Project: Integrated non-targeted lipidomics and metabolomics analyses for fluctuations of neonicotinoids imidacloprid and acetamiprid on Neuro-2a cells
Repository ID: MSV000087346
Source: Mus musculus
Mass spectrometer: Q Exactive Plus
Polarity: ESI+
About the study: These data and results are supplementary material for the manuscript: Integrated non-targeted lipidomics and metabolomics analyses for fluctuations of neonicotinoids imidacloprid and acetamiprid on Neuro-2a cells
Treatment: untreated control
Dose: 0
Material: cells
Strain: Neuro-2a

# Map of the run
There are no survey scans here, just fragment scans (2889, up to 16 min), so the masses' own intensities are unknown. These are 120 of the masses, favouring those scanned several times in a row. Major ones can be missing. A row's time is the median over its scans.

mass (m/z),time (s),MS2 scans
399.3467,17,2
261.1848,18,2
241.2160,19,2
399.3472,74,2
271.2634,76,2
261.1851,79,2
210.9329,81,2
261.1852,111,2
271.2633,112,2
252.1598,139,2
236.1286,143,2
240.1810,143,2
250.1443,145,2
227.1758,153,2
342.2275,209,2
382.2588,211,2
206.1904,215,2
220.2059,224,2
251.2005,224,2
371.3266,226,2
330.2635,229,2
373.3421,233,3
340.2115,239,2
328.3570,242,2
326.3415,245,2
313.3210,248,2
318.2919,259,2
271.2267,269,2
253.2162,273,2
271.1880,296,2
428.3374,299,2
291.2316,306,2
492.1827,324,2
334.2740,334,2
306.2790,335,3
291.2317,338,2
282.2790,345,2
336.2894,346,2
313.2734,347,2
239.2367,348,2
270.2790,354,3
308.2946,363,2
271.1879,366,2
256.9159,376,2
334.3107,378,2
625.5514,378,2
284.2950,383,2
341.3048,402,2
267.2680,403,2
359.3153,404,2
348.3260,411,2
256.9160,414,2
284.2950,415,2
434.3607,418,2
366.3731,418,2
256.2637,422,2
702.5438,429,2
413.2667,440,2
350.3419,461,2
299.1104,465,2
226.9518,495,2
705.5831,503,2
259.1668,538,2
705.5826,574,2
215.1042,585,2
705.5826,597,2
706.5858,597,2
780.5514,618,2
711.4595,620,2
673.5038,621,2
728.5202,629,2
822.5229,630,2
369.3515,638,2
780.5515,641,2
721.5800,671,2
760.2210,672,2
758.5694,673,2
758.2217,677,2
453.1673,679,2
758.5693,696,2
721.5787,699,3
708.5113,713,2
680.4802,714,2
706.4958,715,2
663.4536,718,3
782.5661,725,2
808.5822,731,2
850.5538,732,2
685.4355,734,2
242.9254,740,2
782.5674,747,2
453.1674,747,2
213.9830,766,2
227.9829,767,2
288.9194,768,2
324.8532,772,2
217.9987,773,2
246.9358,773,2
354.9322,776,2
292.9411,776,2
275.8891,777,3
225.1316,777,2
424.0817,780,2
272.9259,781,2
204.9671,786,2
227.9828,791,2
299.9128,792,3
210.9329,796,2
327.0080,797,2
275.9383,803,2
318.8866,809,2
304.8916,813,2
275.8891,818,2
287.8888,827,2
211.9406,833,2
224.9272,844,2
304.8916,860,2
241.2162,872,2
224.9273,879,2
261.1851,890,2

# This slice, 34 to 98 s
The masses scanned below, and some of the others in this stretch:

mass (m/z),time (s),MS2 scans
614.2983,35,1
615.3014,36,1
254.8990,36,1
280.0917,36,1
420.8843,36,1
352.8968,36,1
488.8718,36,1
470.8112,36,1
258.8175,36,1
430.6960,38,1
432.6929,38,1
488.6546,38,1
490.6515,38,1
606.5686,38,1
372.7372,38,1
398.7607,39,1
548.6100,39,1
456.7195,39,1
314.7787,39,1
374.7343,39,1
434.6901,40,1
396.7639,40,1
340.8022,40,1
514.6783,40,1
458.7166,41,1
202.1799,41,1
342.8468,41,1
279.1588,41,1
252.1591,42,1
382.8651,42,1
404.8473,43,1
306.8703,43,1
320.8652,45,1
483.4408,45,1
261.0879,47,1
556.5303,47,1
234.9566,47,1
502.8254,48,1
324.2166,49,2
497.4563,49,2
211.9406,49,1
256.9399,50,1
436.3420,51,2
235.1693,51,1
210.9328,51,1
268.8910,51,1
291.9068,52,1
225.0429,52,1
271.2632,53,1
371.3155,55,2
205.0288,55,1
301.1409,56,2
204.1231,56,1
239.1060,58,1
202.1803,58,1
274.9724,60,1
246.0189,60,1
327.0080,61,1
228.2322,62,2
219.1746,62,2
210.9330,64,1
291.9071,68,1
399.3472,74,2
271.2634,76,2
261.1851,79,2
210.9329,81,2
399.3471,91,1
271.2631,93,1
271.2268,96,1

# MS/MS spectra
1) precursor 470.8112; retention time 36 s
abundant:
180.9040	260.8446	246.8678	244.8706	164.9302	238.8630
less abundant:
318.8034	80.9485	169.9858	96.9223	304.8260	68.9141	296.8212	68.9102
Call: Likely inorganic or metal-containing ion.

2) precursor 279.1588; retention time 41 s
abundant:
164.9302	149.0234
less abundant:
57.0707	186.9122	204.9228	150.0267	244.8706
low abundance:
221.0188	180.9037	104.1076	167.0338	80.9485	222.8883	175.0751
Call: C16H23O4+; most likely C16H22O4 as [M+H]+. No structure assigned.
Peaks: m/z 149.0234 C8H5O3+ loss of C8H18O | m/z 57.0707 C4H9+
Possible structures for C16H22O4 [M+H]+ (probability): Dibutyl phthalate, CCCCOC(=O)c1ccccc1C(=O)OCCCC (26%) | Diisobutyl phthalate, CC(C)COC(=O)c1ccccc1C(=O)OCC(C)C (9%) | something else (65%)

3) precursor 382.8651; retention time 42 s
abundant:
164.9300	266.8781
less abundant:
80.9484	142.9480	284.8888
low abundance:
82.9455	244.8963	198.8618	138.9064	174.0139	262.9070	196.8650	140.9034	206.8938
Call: Likely inorganic or metal-containing ion.

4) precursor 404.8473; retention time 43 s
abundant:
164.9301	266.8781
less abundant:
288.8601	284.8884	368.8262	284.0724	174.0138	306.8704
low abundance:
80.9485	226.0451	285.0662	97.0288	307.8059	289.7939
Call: Likely inorganic or metal-containing ion.

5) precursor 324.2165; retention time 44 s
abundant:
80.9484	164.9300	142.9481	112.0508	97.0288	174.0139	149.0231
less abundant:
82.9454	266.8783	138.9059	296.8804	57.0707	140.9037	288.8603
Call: Composition C18H30NO4+; not identified further. A better scan would help confirm this. Much of the strong signal is not assigned to this ion.

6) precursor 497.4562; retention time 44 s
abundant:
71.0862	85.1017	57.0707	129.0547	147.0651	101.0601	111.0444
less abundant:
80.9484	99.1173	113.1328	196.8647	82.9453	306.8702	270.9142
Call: Tentative composition C31H61O4+. The call may need more than this one scan.
Peaks: m/z 147.0651 C6H11O4+ | m/z 129.0547 C6H9O3+ | m/z 113.1328 C8H17+ | m/z 111.0444 C6H7O2+ | m/z 101.0601 C5H9O2+ | m/z 99.1173 C7H15+ | m/z 85.1017 C6H13+ | m/z 71.0862 C5H11+ | m/z 57.0707 C4H9+

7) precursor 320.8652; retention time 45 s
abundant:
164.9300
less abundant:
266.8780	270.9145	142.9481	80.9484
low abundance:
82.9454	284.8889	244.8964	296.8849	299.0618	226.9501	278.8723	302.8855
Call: Likely inorganic or metal-containing ion.

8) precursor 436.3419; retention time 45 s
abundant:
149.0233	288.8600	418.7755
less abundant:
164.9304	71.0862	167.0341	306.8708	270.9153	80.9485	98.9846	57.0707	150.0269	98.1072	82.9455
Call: C26H46NO4+; most likely C26H42O4 as [M+NH4]+. No structure assigned.

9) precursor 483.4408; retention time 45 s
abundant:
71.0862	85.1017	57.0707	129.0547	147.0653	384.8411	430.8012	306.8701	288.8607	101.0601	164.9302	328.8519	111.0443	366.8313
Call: C30H59O4+; most likely C30H58O4 as [M+H]+. No structure assigned. Much of the strong signal is not assigned to this ion.

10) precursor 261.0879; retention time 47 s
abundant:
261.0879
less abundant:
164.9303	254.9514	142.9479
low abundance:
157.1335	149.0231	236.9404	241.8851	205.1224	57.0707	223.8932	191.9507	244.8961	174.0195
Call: Composition C8H18N2NaO4S+; not identified further. This ion alone may not settle the call.

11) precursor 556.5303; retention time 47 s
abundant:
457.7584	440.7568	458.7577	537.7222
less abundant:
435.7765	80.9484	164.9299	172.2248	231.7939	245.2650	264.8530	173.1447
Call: Likely inorganic or metal-containing ion.

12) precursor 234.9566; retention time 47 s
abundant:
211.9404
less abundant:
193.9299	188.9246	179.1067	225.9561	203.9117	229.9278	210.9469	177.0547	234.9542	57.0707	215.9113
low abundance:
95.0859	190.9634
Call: Likely inorganic or metal-containing ion.

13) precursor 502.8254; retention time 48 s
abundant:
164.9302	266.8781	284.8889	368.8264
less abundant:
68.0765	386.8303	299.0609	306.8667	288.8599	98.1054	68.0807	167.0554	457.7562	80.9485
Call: Likely inorganic or metal-containing ion.

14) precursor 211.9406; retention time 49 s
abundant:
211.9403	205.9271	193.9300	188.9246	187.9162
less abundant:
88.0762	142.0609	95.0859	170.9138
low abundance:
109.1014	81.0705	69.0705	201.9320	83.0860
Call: Mass differences fit H2O to 193.9300.

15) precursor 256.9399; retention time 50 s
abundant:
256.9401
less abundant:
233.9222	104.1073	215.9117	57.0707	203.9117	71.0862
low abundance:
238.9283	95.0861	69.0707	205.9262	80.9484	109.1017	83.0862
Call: No annotation.

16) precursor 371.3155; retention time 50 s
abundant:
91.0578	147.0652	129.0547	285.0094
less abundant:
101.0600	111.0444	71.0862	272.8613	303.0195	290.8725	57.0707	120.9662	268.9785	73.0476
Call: Composition C22H43O4+; not identified further. Class: Fatty Acyls.
Peaks: m/z 147.0652 C6H11O4+ | m/z 129.0547 C6H9O3+ | m/z 111.0444 C6H7O2+ | m/z 101.0600 C5H9O2+ | m/z 71.0862 C5H11+ | m/z 57.0707 C4H9+

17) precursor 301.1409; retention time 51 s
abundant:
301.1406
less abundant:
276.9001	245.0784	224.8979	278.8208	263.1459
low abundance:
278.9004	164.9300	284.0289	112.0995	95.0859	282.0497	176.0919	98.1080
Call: Tentative composition C16H22NaO4+. A better scan would help confirm this.

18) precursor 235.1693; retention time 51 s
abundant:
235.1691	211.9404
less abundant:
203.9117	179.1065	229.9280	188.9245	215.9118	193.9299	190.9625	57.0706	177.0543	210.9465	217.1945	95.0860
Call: C15H23O2+; most likely C15H22O2 as [M+H]+. No structure assigned.

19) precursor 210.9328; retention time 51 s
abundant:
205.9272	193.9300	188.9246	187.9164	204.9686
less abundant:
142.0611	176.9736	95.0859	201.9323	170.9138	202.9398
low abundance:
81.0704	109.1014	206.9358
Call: Likely inorganic or metal-containing ion.

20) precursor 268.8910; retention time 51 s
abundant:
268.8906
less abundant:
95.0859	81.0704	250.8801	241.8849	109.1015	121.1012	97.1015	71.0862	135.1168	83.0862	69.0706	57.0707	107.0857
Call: Mass differences fit H2O to 250.8801.

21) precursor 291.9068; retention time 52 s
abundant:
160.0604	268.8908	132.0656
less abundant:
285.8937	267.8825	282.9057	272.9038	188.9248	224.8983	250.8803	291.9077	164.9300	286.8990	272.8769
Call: Likely inorganic or metal-containing ion.

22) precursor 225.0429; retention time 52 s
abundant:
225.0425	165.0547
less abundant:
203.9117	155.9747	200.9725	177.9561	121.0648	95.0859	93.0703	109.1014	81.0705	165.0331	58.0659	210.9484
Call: Low-mass fragments fit 121.0648 C8H9O+, 93.0703 C7H9+, 81.0705 C6H9+.

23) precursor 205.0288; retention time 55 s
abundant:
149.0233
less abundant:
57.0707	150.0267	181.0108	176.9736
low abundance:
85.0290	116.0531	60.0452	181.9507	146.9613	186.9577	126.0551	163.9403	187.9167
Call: Reads as calcium adduct ion (CaC8H9N2O2+).

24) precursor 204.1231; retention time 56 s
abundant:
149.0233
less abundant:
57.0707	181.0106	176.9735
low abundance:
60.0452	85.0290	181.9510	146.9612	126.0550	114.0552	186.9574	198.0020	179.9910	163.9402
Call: Composition C9H18NO4+; not identified further. Much of the strong signal is not assigned to this ion.

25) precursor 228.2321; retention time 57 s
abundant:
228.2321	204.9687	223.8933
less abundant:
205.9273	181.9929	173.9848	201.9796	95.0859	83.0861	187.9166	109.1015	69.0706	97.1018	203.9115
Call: C14H30NO+; most likely C14H26O as [M+NH4]+. No structure assigned. Much of the strong signal is not assigned to this ion.

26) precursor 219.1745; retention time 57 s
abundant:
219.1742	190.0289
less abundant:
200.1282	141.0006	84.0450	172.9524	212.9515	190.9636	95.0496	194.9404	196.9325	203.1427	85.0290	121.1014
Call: Tentative composition C15H23O+. A better scan would help confirm this. Much of the strong signal is not assigned to this ion.

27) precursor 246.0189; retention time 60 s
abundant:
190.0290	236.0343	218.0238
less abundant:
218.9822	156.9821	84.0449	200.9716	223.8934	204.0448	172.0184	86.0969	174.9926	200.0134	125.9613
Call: Mass differences fit CO to 218.0238. Low-mass fragments fit 84.0449 C4H6NO+.

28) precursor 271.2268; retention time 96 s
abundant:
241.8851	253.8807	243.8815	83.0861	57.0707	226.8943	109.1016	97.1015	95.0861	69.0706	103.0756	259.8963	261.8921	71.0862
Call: Tentative composition C16H31O3+.
Peaks: m/z 109.1016 C8H13+ loss of C8H18O3 | m/z 103.0756 C5H11O2+ loss of C11H20O | m/z 97.1015 C7H13+ loss of C9H18O3 | m/z 95.0861 C7H11+ loss of C9H20O3 | m/z 83.0861 C6H11+ loss of C10H20O3 | m/z 71.0862 C5H11+ | m/z 69.0706 C5H9+ | m/z 57.0707 C4H9+

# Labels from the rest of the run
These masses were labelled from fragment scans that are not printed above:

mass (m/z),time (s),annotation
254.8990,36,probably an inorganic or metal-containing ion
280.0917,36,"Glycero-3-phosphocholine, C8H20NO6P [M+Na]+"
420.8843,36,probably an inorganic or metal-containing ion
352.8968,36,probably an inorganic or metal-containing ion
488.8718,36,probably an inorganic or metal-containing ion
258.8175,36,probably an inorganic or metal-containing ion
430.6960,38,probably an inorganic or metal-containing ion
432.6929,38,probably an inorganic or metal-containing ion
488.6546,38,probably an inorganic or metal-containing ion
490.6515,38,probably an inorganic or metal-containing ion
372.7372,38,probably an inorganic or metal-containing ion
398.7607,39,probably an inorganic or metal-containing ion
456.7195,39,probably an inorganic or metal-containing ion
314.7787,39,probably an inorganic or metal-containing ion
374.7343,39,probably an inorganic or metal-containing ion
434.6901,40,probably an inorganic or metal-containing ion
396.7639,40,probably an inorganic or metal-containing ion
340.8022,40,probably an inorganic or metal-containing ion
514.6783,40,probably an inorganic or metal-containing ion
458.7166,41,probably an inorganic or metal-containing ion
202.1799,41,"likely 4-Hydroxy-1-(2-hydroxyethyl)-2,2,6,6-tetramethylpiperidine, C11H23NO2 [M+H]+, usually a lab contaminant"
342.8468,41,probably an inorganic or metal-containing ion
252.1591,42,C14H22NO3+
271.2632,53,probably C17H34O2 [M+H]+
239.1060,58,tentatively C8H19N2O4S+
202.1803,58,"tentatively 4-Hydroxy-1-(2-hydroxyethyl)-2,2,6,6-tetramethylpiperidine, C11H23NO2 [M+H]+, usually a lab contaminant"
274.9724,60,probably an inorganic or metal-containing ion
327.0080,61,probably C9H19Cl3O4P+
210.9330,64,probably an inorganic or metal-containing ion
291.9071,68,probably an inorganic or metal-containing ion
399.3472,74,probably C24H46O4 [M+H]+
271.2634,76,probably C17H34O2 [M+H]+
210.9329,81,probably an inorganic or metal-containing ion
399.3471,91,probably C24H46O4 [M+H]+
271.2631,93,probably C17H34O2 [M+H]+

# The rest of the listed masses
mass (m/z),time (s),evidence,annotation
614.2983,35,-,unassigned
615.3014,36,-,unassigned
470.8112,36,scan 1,probably an inorganic or metal-containing ion
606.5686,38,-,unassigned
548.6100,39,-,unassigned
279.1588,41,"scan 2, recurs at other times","probably C16H22O4 [M+H]+ (perhaps background, or a peak's tail)"
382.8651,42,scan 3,probably an inorganic or metal-containing ion
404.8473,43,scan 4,probably an inorganic or metal-containing ion
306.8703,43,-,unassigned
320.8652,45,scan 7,probably an inorganic or metal-containing ion
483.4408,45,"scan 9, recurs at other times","probably C30H58O4 [M+H]+ (the spectrum may be mixed) (perhaps background, or a peak's tail)"
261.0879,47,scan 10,probably C8H18N2NaO4S+
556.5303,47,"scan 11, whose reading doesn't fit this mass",unassigned
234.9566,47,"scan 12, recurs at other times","probably an inorganic or metal-containing ion (perhaps background, or a peak's tail)"
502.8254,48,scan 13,probably an inorganic or metal-containing ion
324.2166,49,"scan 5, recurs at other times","probably C18H30NO4+ (the spectrum may be mixed) (perhaps background, or a peak's tail)"
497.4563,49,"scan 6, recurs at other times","tentatively C31H61O4+ (perhaps background, or a peak's tail)"
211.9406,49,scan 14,unassigned
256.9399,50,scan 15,unassigned
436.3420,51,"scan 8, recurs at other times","probably C26H42O4 [M+NH4]+ (perhaps background, or a peak's tail)"
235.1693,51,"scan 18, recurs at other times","probably C15H22O2 [M+H]+ (perhaps background, or a peak's tail)"
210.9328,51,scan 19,probably an inorganic or metal-containing ion
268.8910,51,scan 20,unassigned
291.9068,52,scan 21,probably an inorganic or metal-containing ion
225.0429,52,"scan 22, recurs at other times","unassigned (perhaps background, or a peak's tail)"
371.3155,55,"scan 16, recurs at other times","C22H43O4+ (perhaps background, or a peak's tail)"
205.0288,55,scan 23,probably a calcium adduct ion
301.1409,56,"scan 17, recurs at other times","tentatively C16H22NaO4+ (perhaps background, or a peak's tail)"
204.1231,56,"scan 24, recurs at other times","probably C9H18NO4+ (the spectrum may be mixed) (perhaps background, or a peak's tail)"
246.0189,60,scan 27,unassigned
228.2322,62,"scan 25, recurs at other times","probably C14H26O [M+NH4]+ (the spectrum may be mixed) (perhaps background, or a peak's tail)"
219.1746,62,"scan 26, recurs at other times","tentatively C15H23O+ (the spectrum may be mixed) (perhaps background, or a peak's tail)"
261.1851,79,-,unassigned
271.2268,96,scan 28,tentatively C16H31O3+